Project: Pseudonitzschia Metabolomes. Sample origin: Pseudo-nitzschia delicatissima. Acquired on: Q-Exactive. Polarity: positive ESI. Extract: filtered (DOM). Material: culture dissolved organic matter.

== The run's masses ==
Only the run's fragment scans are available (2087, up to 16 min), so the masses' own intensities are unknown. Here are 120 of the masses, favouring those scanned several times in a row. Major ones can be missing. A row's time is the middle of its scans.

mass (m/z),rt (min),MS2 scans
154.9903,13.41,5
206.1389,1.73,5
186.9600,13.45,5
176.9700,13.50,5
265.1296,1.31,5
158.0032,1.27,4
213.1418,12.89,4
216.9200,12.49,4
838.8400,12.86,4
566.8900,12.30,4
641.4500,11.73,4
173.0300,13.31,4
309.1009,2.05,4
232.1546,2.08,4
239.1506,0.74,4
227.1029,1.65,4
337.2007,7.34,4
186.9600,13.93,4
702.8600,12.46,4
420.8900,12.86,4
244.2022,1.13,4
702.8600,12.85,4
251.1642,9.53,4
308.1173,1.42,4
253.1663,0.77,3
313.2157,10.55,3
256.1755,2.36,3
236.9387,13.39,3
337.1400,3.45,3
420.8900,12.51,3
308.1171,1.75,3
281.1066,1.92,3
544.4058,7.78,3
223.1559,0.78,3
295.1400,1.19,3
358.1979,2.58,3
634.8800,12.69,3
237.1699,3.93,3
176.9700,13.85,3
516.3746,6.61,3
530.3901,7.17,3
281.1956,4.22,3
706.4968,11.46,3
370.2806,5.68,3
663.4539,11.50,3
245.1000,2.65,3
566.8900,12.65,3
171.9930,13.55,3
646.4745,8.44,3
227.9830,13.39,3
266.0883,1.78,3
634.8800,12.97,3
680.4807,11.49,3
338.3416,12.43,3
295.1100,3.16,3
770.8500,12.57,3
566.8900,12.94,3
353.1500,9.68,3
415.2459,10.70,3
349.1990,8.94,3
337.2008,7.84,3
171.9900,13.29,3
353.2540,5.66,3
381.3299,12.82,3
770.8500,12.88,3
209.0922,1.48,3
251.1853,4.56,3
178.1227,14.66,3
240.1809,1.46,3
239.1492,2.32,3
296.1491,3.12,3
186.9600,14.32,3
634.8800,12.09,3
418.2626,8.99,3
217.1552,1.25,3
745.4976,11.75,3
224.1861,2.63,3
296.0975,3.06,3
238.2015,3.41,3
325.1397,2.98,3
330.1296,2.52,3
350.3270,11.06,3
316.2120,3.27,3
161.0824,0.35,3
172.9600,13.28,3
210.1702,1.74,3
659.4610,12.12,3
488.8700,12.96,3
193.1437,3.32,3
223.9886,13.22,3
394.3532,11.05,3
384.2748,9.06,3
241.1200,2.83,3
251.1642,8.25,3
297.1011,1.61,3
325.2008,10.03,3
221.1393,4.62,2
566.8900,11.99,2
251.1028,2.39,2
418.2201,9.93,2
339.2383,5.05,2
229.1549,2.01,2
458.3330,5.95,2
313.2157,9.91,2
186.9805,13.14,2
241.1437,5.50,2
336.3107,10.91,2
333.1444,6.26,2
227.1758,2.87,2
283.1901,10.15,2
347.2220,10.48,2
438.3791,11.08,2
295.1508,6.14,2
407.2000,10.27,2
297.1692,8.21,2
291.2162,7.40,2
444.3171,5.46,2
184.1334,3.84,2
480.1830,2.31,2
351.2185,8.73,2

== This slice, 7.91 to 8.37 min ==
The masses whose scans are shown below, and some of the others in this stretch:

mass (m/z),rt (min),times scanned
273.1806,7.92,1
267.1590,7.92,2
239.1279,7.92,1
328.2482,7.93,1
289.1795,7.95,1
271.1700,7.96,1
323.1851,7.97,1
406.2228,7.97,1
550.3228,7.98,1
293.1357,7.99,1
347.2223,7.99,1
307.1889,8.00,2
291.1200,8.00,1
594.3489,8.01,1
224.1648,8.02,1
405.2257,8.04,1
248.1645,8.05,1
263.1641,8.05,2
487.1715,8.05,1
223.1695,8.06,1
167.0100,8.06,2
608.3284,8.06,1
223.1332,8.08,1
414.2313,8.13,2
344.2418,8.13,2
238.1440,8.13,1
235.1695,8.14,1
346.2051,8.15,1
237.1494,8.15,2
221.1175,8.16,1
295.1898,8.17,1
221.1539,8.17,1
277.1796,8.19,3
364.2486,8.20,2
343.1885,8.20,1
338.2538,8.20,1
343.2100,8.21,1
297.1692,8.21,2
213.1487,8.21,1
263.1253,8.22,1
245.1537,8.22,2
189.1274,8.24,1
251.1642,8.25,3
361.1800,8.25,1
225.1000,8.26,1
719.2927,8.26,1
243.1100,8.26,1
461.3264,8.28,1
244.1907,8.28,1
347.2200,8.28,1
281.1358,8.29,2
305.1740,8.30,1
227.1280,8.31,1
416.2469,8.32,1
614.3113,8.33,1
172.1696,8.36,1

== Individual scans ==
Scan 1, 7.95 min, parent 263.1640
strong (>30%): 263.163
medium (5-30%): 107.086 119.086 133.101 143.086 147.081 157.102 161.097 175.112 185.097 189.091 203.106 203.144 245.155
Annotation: Composition C16H23O3+; not identified further. Estimated probability 1.00.
Peaks:
  107.086 C8H11+ (loss of C8H12O3)
  119.086 C9H11+ (loss of C7H12O3)
  133.101 C10H13+ (loss of C6H10O3)
  143.086 C11H11+ (loss of C5H12O3)
  147.081 C10H11O+ (loss of C6H12O2)
  157.102 C12H13+ (loss of C4H10O3)
  161.097 C11H13O+ (loss of C5H10O2)
  175.112 C12H15O+ (loss of C4H8O2)
  185.097 C13H13O+
  189.091 C12H13O2+ (loss of C4H10O)
  203.106 C13H15O2+ (loss of C3H8O)
  203.144 C14H19O+ (loss of C2H4O2)
  245.155 C16H21O2+ (loss of H2O)
  263.163 precursor

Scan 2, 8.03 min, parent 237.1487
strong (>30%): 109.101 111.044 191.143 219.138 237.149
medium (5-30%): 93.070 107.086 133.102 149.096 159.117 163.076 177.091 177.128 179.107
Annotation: Composition C14H21O3+; not identified further. Estimated probability 1.00.
Peaks:
  93.070 C7H9+ (loss of C7H12O3)
  107.086 C8H11+ (loss of C6H10O3)
  109.101 C8H13+ (loss of C6H8O3)
  111.044 C6H7O2+ (loss of C8H14O)
  133.102 C10H13+ (loss of C4H8O3)
  149.096 C10H13O+ (loss of C4H8O2)
  159.117 C12H15+ (loss of C2H6O3)
  163.076 C10H11O2+ (loss of C4H10O)
  177.091 C11H13O2+ (loss of C3H8O)
  177.128 C12H17O+ (loss of C2H4O2)
  179.107 C11H15O2+ (loss of C3H6O)
  191.143 C13H19O+ (loss of CH2O2)
  219.138 C14H19O2+ (loss of H2O)
  237.149 precursor

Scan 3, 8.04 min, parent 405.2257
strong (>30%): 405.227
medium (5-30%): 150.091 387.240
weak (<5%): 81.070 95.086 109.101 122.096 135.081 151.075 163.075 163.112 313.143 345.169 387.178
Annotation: Low-mass fragments fit 163.112 C11H15O+, 135.081 C9H11O+, 122.096 C8H12N+, 109.101 C8H13+, 95.086 C7H11+, 81.070 C6H9+. Formula: undetermined. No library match.

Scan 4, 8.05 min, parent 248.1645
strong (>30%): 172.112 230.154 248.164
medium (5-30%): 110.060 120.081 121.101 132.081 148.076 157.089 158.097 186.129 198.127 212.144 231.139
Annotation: Composition C15H22NO2+; not identified further. Estimated probability 0.99.
Peaks:
  110.060 C6H8NO+ (loss of C9H14O)
  120.081 C8H10N+ (loss of C7H12O2)
  121.101 C9H13+ (loss of C6H9NO2)
  132.081 C9H10N+ (loss of C6H12O2)
  148.076 C9H10NO+ (loss of C6H12O)
  158.097 C11H12N+ (loss of C4H10O2)
  172.112 C12H14N+ (loss of C3H8O2)
  186.129 C13H16N+ (loss of C2H6O2)
  198.127 C14H16N+
  212.144 C15H18N+ (loss of 2 H2O)
  230.154 C15H20NO+ (loss of H2O)
  231.139 C15H19O2+ (loss of NH3)
  248.164 precursor

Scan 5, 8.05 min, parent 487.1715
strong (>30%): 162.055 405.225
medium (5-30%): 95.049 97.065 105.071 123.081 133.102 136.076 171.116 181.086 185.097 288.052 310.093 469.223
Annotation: Low-mass fragments fit 171.116 C13H15+, 133.102 C10H13+, 123.081 C8H11O+, 105.071 C8H9+, 97.065 C6H9O+, 95.049 C6H7O+. Formula: undetermined. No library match.

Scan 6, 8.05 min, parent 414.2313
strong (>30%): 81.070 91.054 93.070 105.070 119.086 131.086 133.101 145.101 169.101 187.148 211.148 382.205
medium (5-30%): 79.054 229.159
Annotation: Ion C21H36NO5S+, likely [M+H]+ of C21H35NO5S; structure open. Estimated probability 0.99.
Peaks:
  79.054 C6H7+
  81.070 C6H9+
  91.054 C7H7+
  93.070 C7H9+
  105.070 C8H9+
  119.086 C9H11+
  131.086 C10H11+
  133.101 C10H13+
  145.101 C11H13+
  169.101 C13H13+
  187.148 C14H19+
  211.148 C16H19+
  229.159 C16H21O+
  382.205 C20H32NO4S+ (loss of CH4O)

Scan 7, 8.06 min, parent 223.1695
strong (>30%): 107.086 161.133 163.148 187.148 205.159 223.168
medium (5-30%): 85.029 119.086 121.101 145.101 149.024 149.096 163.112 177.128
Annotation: Composition C14H23O2+; not identified further. Estimated probability 1.00.
Peaks:
  85.029 C4H5O2+ (loss of C10H18)
  107.086 C8H11+ (loss of C6H12O2)
  119.086 C9H11+ (loss of C5H12O2)
  121.101 C9H13+ (loss of C5H10O2)
  145.101 C11H13+
  149.096 C10H13O+ (loss of C4H10O)
  161.133 C12H17+ (loss of C2H6O2)
  163.112 C11H15O+ (loss of C3H8O)
  163.148 C12H19+ (loss of C2H4O2)
  177.128 C12H17O+ (loss of C2H6O)
  187.148 C14H19+ (loss of 2 H2O)
  205.159 C14H21O+ (loss of H2O)
  223.168 precursor

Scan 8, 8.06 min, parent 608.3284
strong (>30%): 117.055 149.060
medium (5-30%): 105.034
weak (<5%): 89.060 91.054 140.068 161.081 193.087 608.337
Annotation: Ion C28H50NO13+, likely [M+NH4]+ of C28H46O13; structure open. Estimated probability 0.99.
Peaks:
  105.034 C7H5O+
  117.055 C5H9O3+
  149.060 C9H9O2+
Ranked candidates for C28H46O13 [M+NH4]+:
  COC(=O)COCCOCCOCCOCCOCCOCCOCCOCCOCCOC(=O)c1ccccc1: 0.45
  O=C(O)CCOCCOCCOCCOCCOCCOCCOCCOCCOCCOC(=O)c1ccccc1: 0.07
  COC(=O)COCCOCCOCCOCCOCCOCCOCCOCCOCCOc1ccc(C=O)cc1: 0.04
  none of these: 0.44

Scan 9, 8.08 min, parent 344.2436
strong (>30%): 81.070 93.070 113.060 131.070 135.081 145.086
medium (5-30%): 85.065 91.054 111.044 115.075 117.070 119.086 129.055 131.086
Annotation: Ion C18H34NO5+, likely [M+NH4]+ of C18H30O5; structure open. Estimated probability 0.97.
Peaks:
  81.070 C6H9+
  85.065 C5H9O+
  91.054 C7H7+
  93.070 C7H9+
  111.044 C6H7O2+
  113.060 C6H9O2+
  115.075 C6H11O2+
  117.070 C9H9+
  119.086 C9H11+
  129.055 C6H9O3+
  131.070 C6H11O3+
  131.086 C10H11+
  135.081 C9H11O+
  145.086 C7H13O3+ (loss of C11H21NO2)

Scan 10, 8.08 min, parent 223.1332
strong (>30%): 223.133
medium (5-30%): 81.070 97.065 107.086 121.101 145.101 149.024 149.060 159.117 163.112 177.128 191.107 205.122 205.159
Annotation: Level 3: related to the [M+H]+ ion of Terrecyclic Acid, C=C1C(=O)CC2C3CCC(C(=O)O)C12CC3(C)C, with -C2H2 (-26.0157 Da). (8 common, 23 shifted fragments) That gives C13H18O3 ([M+H]+). The formula is firmer than the structure.
Peaks:
  81.070 C6H9+ (loss of C7H10O3)
  97.065 C6H9O+ (loss of C7H10O2)
  107.086 C8H11+ (loss of C5H8O3)
  121.101 C9H13+ (loss of C4H6O3)
  145.101 C11H13+ (loss of C2H6O3)
  149.060 C9H9O2+ (loss of C4H10O)
  159.117 C12H15+ (loss of CH2O2 + H2O)
  163.112 C11H15O+ (loss of C2H4O2)
  177.128 C12H17O+ (loss of CH2O2)
  205.122 C13H17O2+ (loss of H2O)
  223.133 precursor

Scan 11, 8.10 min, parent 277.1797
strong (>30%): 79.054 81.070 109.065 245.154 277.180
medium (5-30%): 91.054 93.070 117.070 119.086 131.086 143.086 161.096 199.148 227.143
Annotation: Composition C17H25O3+; not identified further. Estimated probability 1.00.
Peaks:
  79.054 C6H7+ (loss of C11H18O3)
  81.070 C6H9+ (loss of C11H16O3)
  91.054 C7H7+ (loss of C10H18O3)
  93.070 C7H9+ (loss of C10H16O3)
  109.065 C7H9O+ (loss of C10H16O2)
  117.070 C9H9+ (loss of C8H16O3)
  119.086 C9H11+ (loss of C8H14O3)
  131.086 C10H11+ (loss of C7H14O3)
  143.086 C11H11+ (loss of C6H14O3)
  161.096 C11H13O+ (loss of C6H12O2)
  199.148 C15H19+ (loss of C2H6O3)
  227.143 C16H19O+
  245.154 C16H21O2+ (loss of CH4O)
  277.180 precursor

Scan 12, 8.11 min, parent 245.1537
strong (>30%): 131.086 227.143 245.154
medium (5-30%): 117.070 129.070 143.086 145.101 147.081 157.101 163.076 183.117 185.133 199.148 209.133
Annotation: Composition C16H21O2+; not identified further. Estimated probability 1.00.
Peaks:
  117.070 C9H9+ (loss of C7H12O2)
  129.070 C10H9+ (loss of C6H12O2)
  131.086 C10H11+ (loss of C6H10O2)
  143.086 C11H11+ (loss of C5H10O2)
  145.101 C11H13+ (loss of C5H8O2)
  147.081 C10H11O+ (loss of C6H10O)
  157.101 C12H13+ (loss of C4H8O2)
  163.076 C10H11O2+ (loss of C6H10)
  183.117 C14H15+ (loss of C2H6O2)
  185.133 C14H17+ (loss of C2H4O2)
  199.148 C15H19+ (loss of CH2O2)
  209.133 C16H17+ (loss of 2 H2O)
  227.143 C16H19O+ (loss of H2O)
  245.154 precursor

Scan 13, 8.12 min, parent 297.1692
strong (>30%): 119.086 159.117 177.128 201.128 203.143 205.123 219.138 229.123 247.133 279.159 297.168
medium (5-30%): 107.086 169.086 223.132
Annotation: C16H25O5+ fits the precursor's mass; [M+H]+ of C16H24O5. Structure not assigned.
Peaks:
  107.086 C8H11+ (loss of C8H14O5)
  119.086 C9H11+ (loss of C7H14O5)
  159.117 C12H15+ (loss of C4H10O5)
  169.086 C9H13O3+ (loss of C7H12O2)
  177.128 C12H17O+ (loss of C4H8O4)
  201.128 C14H17O+
  203.143 C14H19O+ (loss of C2H6O4)
  205.123 C13H17O2+ (loss of C3H8O3)
  219.138 C14H19O2+ (loss of C2H6O3)
  223.132 C13H19O3+ (loss of C3H6O2)
  229.123 C15H17O2+
  247.133 C15H19O3+
  279.159 C16H23O4+ (loss of H2O)
  297.168 precursor

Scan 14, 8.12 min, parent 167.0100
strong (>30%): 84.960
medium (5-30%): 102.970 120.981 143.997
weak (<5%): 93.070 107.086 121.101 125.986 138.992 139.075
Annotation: Probably not a sample metabolite as such: calcium adduct ion, CaC3H8N2O2Na+. Estimated probability 0.86.

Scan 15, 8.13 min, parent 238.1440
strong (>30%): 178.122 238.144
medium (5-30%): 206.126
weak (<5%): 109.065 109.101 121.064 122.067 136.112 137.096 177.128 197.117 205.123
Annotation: Ion C13H20NO3+, likely [M+H]+ of C13H19NO3; structure open. Estimated probability 0.84.
Peaks:
  109.065 C7H9O+ (loss of C6H11NO2)
  136.112 C9H14N+ (loss of C4H6O3)
  137.096 C9H13O+ (loss of C4H7NO2)
  178.122 C11H16NO+ (loss of C2H4O2)
  238.144 precursor

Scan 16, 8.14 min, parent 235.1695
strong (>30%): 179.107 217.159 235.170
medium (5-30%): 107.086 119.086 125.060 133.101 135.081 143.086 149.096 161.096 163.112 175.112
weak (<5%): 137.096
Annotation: Ion C15H23O2+, likely [M+H]+ of C15H22O2; structure open. Estimated probability 0.85.
Peaks:
  107.086 C8H11+ (loss of C7H12O2)
  119.086 C9H11+ (loss of C6H12O2)
  125.060 C7H9O2+ (loss of C8H14)
  133.101 C10H13+ (loss of C5H10O2)
  135.081 C9H11O+ (loss of C6H12O)
  137.096 C9H13O+ (loss of C6H10O)
  149.096 C10H13O+ (loss of C5H10O)
  161.096 C11H13O+ (loss of C4H10O)
  163.112 C11H15O+ (loss of C4H8O)
  175.112 C12H15O+ (loss of C3H8O)
  179.107 C11H15O2+ (loss of C4H8)
  217.159 C15H21O+ (loss of H2O)
  235.170 precursor

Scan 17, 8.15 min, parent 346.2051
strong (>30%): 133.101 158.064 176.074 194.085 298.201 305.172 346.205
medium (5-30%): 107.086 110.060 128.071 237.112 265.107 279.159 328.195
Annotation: Ion formula probably C17H32NO4S+. Estimated probability 0.87.
Peaks:
  107.086 C8H11+
  110.060 C6H8NO+
  128.071 C6H10NO2+
  133.101 C10H13+
  158.064 C7H12NOS+ (loss of C10H20O3)
  176.074 C7H14NO2S+ (loss of C10H18O2)
  194.085 C7H16NO3S+ (loss of C10H16O)
  298.201 C16H28NO4+ (loss of CH4S)
  328.195 C17H30NO3S+ (loss of H2O)
  346.205 precursor

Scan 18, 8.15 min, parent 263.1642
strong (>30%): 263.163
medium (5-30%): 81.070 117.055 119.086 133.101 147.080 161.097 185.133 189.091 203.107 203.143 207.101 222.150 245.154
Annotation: Composition C16H23O3+; not identified further. Estimated probability 1.00.
Peaks:
  81.070 C6H9+ (loss of C10H14O3)
  117.055 C5H9O3+ (loss of C11H14)
  119.086 C9H11+ (loss of C7H12O3)
  133.101 C10H13+ (loss of C6H10O3)
  147.080 C10H11O+ (loss of C6H12O2)
  161.097 C11H13O+ (loss of C5H10O2)
  185.133 C14H17+ (loss of C2H6O3)
  189.091 C12H13O2+ (loss of C4H10O)
  203.107 C13H15O2+ (loss of C3H8O)
  203.143 C14H19O+ (loss of C2H4O2)
  207.101 C12H15O3+ (loss of C4H8)
  245.154 C16H21O2+ (loss of H2O)
  263.163 precursor

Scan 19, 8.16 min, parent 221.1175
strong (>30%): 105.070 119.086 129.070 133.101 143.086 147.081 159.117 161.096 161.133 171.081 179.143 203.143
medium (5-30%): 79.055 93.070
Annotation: Composition C13H17O3+; not identified further. Estimated probability 1.00.
Peaks:
  79.055 C6H7+ (loss of C7H10O3)
  93.070 C7H9+ (loss of C6H8O3)
  105.070 C8H9+ (loss of C5H8O3)
  119.086 C9H11+ (loss of C4H6O3)
  129.070 C10H9+ (loss of C3H8O3)
  133.101 C10H13+ (loss of C3H4O3)
  143.086 C11H11+ (loss of C2H6O3)
  147.081 C10H11O+ (loss of C3H6O2)
  159.117 C12H15+ (loss of CH2O3)
  161.096 C11H13O+ (loss of C2H4O2)
  171.081 C12H11O+

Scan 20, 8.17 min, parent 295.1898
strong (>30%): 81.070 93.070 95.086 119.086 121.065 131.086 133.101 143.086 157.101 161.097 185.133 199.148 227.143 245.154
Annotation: Composition C17H27O4+; not identified further. Estimated probability 0.99.
Peaks:
  81.070 C6H9+
  93.070 C7H9+
  95.086 C7H11+
  119.086 C9H11+ (loss of C8H16O4)
  121.065 C8H9O+ (loss of C9H18O3)
  131.086 C10H11+ (loss of C7H16O4)
  133.101 C10H13+ (loss of C7H14O4)
  143.086 C11H11+
  157.101 C12H13+
  161.097 C11H13O+ (loss of C6H14O3)
  185.133 C14H17+
  199.148 C15H19+
  227.143 C16H19O+
  245.154 C16H21O2+

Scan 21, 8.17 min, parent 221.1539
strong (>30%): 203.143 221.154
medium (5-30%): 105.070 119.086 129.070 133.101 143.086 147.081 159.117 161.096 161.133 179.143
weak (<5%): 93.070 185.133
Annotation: Composition C14H21O2+; not identified further. Estimated probability 0.99.
Peaks:
  93.070 C7H9+ (loss of C7H12O2)
  105.070 C8H9+ (loss of C6H12O2)
  119.086 C9H11+ (loss of C5H10O2)
  133.101 C10H13+ (loss of C4H8O2)
  143.086 C11H11+
  147.081 C10H11O+ (loss of C4H10O)
  159.117 C12H15+ (loss of C2H6O2)
  161.096 C11H13O+ (loss of C3H8O)
  161.133 C12H17+ (loss of C2H4O2)
  179.143 C12H19O+ (loss of C2H2O)
  185.133 C14H17+ (loss of 2 H2O)
  203.143 C14H19O+ (loss of H2O)
  221.154 precursor

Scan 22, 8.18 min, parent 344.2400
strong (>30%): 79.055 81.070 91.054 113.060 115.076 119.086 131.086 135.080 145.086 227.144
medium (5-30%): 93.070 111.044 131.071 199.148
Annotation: Low-mass fragments fit 135.080 C9H11O+, 131.086 C10H11+, 131.071 C6H11O3+, 119.086 C9H11+, 115.076 C6H11O2+, 113.060 C6H9O2+, 111.044 C6H7O2+, 93.070 C7H9+, 91.054 C7H7+, 81.070 C6H9+, 79.055 C6H7+. Possible markers: 91.054 (benzyl or tropylium). Formula: undetermined. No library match.

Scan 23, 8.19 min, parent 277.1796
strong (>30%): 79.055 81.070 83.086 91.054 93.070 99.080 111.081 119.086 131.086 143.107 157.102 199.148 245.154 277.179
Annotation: Composition C17H25O3+; not identified further. Estimated probability 1.00.
Peaks:
  79.055 C6H7+ (loss of C11H18O3)
  81.070 C6H9+ (loss of C11H16O3)
  83.086 C6H11+ (loss of C11H14O3)
  91.054 C7H7+ (loss of C10H18O3)
  93.070 C7H9+ (loss of C10H16O3)
  99.080 C6H11O+ (loss of C11H14O2)
  111.081 C7H11O+ (loss of C10H14O2)
  119.086 C9H11+ (loss of C8H14O3)
  131.086 C10H11+ (loss of C7H14O3)
  143.107 C8H15O2+ (loss of C9H10O)
  157.102 C12H13+ (loss of C5H12O3)
  199.148 C15H19+ (loss of C2H6O3)
  245.154 C16H21O2+ (loss of CH4O)
  277.179 precursor

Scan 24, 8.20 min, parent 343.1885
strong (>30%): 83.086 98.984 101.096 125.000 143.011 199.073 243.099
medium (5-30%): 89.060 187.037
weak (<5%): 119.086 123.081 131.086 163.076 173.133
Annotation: [M+H]+ of C14H31O7P; best candidate, uncertain: bis(2-butoxyethyl) 2-hydroxyethyl phosphate, CCCCOCCOP(=O)(OCCO)OCCOCCCC. Estimated probability 0.62. Likely class: Organic phosphoric acids and derivatives.
Peaks:
  83.086 C6H11+
  89.060 C4H9O2+
  98.984 H4O4P+
  101.096 C6H13O+
  125.000 C2H6O4P+
  143.011 C2H8O5P+
  163.076 C10H11O2+
  173.133 C13H17+
  187.037 C4H12O6P+ (loss of C10H20O)
  199.073 C6H16O5P+ (loss of C8H16O2)
  243.099 C8H20O6P+ (loss of C6H12O)
Ranked candidates for C14H31O7P [M+H]+:
  bis(2-butoxyethyl) 2-hydroxyethyl phosphate, CCCCOCCOP(=O)(OCCO)OCCOCCCC: 0.62
  CCCCOCCOCCOP(=O)(O)OCCOCCCC (in silico): 0.05
  none of these: 0.33

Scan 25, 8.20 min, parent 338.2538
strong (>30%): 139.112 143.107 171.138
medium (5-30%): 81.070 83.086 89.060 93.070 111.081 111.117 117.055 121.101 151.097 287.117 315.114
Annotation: Ion C16H36NO6+, likely [M+NH4]+ of C16H32O6; structure open. Estimated probability 0.93. Likely class: Fatty Acyls.
Peaks:
  81.070 C6H9+
  83.086 C6H11+
  89.060 C4H9O2+
  93.070 C7H9+
  111.081 C7H11O+
  111.117 C8H15+
  117.055 C5H9O3+
  121.101 C9H13+
  139.112 C9H15O+
  143.107 C8H15O2+
  151.097 C6H15O4+ (loss of C10H21NO2)
  171.138 C10H19O2+

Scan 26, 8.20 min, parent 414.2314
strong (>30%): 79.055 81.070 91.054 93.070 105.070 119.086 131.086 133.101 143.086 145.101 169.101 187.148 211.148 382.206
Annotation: Ion C21H36NO5S+, likely [M+H]+ of C21H35NO5S; structure open. Estimated probability 0.99.
Peaks:
  79.055 C6H7+
  81.070 C6H9+
  91.054 C7H7+
  93.070 C7H9+
  105.070 C8H9+
  119.086 C9H11+
  131.086 C10H11+
  133.101 C10H13+
  143.086 C11H11+
  145.101 C11H13+
  169.101 C13H13+
  187.148 C14H19+
  211.148 C16H19+
  382.206 C20H32NO4S+ (loss of CH4O)

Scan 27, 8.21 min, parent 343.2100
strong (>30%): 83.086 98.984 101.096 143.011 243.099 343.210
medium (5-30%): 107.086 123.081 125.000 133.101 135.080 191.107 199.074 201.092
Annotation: Elutes with scan 25, and the two masses fit one molecule, C16H32O6, as [M+NH4]+ there and [M+Na]+ here. That would make the ion C16H32NaO6+.
Peaks:
  83.086 C6H11+
  101.096 C6H13O+
  107.086 C8H11+
  123.081 C8H11O+
  133.101 C10H13+
  135.080 C9H11O+
  343.210 precursor

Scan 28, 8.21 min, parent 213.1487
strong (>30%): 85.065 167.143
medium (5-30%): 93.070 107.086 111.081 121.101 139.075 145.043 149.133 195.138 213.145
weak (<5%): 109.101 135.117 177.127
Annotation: Ion C12H21O3+, likely [M+H]+ of C12H20O3; structure open. Estimated probability 0.98.
Peaks:
  85.065 C5H9O+ (loss of C7H12O2)
  93.070 C7H9+ (loss of C5H12O3)
  107.086 C8H11+ (loss of C4H10O3)
  111.081 C7H11O+ (loss of C5H10O2)
  121.101 C9H13+ (loss of C3H8O3)
  139.075 C8H11O2+ (loss of C4H10O)
  149.133 C11H17+ (loss of CH2O2 + H2O)
  167.143 C11H19O+ (loss of CH2O2)
  195.138 C12H19O2+ (loss of H2O)

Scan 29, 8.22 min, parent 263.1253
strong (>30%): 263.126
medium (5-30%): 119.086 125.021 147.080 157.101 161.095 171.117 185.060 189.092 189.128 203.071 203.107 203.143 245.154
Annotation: Ion C13H20NaO4+, likely [M+Na]+ of C13H20O4; structure open. Estimated probability 0.92.
Peaks:
  119.086 C9H11+ (loss of C4H9NaO4)
  125.021 C4H6NaO3+ (loss of C9H14O)
  147.080 C10H11O+
  157.101 C12H13+
  161.095 C9H14NaO+ (loss of C4H6O3)
  171.117 C13H15+
  189.092 C12H13O2+
  189.128 C13H17O+
  203.107 C13H15O2+
  263.126 precursor

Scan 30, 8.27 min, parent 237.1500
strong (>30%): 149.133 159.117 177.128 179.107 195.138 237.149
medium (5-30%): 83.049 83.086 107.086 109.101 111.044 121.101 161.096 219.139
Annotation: Composition C14H21O3+; not identified further. Estimated probability 1.00.
Peaks:
  83.049 C5H7O+ (loss of C9H14O2)
  83.086 C6H11+ (loss of C8H10O3)
  107.086 C8H11+ (loss of C6H10O3)
  109.101 C8H13+ (loss of C6H8O3)
  111.044 C6H7O2+ (loss of C8H14O)
  121.101 C9H13+ (loss of C5H8O3)
  149.133 C11H17+ (loss of C3H4O3)
  159.117 C12H15+ (loss of C2H6O3)
  161.096 C11H13O+ (loss of C3H8O2)
  177.128 C12H17O+ (loss of C2H4O2)
  179.107 C11H15O2+ (loss of C3H6O)
  195.138 C12H19O2+ (loss of C2H2O)
  219.139 C14H19O2+ (loss of H2O)
  237.149 precursor

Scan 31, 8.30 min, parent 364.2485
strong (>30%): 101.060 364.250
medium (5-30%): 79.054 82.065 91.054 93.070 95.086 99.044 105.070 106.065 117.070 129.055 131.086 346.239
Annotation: Composition C21H34NO4+; not identified further. Estimated probability 0.99.
Peaks:
  79.054 C6H7+
  82.065 C5H8N+
  91.054 C7H7+
  93.070 C7H9+
  95.086 C7H11+
  99.044 C5H7O2+
  101.060 C5H9O2+
  105.070 C8H9+
  106.065 C7H8N+
  117.070 C9H9+
  129.055 C6H9O3+
  131.086 C10H11+
  346.239 C21H32NO3+ (loss of H2O)
  364.250 precursor

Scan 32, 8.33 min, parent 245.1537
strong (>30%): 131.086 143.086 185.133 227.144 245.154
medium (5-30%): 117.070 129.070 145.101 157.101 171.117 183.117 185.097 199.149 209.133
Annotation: Composition C16H21O2+; not identified further. Estimated probability 1.00.
Peaks:
  117.070 C9H9+ (loss of C7H12O2)
  129.070 C10H9+ (loss of C6H12O2)
  131.086 C10H11+ (loss of C6H10O2)
  143.086 C11H11+ (loss of C5H10O2)
  145.101 C11H13+ (loss of C5H8O2)
  157.101 C12H13+ (loss of C4H8O2)
  171.117 C13H15+ (loss of C3H6O2)
  183.117 C14H15+ (loss of C2H6O2)
  185.097 C13H13O+ (loss of C3H8O)
  185.133 C14H17+ (loss of C2H4O2)
  199.149 C15H19+ (loss of CH2O2)
  209.133 C16H17+ (loss of 2 H2O)
  227.144 C16H19O+ (loss of H2O)
  245.154 precursor

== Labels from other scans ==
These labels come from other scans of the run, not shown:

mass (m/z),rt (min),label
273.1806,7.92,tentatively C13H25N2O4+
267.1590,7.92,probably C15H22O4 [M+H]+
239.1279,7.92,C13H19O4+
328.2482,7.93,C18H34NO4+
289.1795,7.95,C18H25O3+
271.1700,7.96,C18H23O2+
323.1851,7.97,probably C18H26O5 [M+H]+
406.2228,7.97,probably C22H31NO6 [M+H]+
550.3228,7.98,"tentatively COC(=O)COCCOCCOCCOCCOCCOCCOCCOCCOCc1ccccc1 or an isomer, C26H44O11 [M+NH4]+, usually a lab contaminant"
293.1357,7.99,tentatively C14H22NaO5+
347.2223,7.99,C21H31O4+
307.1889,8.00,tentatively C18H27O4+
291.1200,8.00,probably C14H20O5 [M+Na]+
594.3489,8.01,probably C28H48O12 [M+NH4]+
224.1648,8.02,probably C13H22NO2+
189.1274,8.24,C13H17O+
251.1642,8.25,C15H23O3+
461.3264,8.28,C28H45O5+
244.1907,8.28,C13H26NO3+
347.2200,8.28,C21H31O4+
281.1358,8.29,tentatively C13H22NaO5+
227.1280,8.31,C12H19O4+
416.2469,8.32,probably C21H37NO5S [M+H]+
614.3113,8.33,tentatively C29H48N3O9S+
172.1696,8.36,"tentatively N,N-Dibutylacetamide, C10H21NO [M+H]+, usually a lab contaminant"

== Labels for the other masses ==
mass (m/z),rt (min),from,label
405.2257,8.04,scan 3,unlabelled
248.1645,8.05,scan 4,C15H22NO2+
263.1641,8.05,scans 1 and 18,C16H23O3+
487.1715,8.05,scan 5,unlabelled
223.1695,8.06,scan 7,C14H23O2+
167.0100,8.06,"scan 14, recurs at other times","probably a calcium adduct ion (perhaps background, or a peak's tail)"
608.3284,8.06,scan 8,probably C28H46O13 [M+NH4]+
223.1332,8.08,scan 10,probably C13H18O3 [M+H]+
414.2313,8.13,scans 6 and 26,probably C21H35NO5S [M+H]+
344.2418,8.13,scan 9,probably C18H30O5 [M+NH4]+
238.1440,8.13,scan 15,probably C13H19NO3 [M+H]+
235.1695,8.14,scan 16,probably C15H22O2 [M+H]+
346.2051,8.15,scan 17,tentatively C17H32NO4S+
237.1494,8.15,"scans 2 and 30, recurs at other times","C14H21O3+ (perhaps background, or a peak's tail)"
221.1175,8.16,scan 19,C13H17O3+
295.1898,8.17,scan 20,C17H27O4+
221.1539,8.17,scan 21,C14H21O2+
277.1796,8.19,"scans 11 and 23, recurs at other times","C17H25O3+ (perhaps background, or a peak's tail)"
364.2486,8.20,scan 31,C21H34NO4+
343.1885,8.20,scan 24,"tentatively bis(2-butoxyethyl) 2-hydroxyethyl phosphate, C14H31O7P [M+H]+, usually a lab contaminant"
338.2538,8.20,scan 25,probably C16H32O6 [M+NH4]+
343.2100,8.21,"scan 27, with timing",probably [M+Na]+ of the molecule that gives 338.2538 (C16H32O6)
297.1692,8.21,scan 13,probably C16H24O5 [M+H]+
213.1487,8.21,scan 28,probably C12H20O3 [M+H]+
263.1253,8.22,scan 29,probably C13H20O4 [M+Na]+
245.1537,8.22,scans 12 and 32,C16H21O2+
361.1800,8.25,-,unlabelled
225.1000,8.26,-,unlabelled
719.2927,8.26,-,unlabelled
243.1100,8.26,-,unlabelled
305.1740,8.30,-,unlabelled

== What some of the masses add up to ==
- At 8.20 min, 2 masses probably come from one molecule, C16H32O6: 338.2538 [M+NH4]+ and 343.2100 [M+Na]+.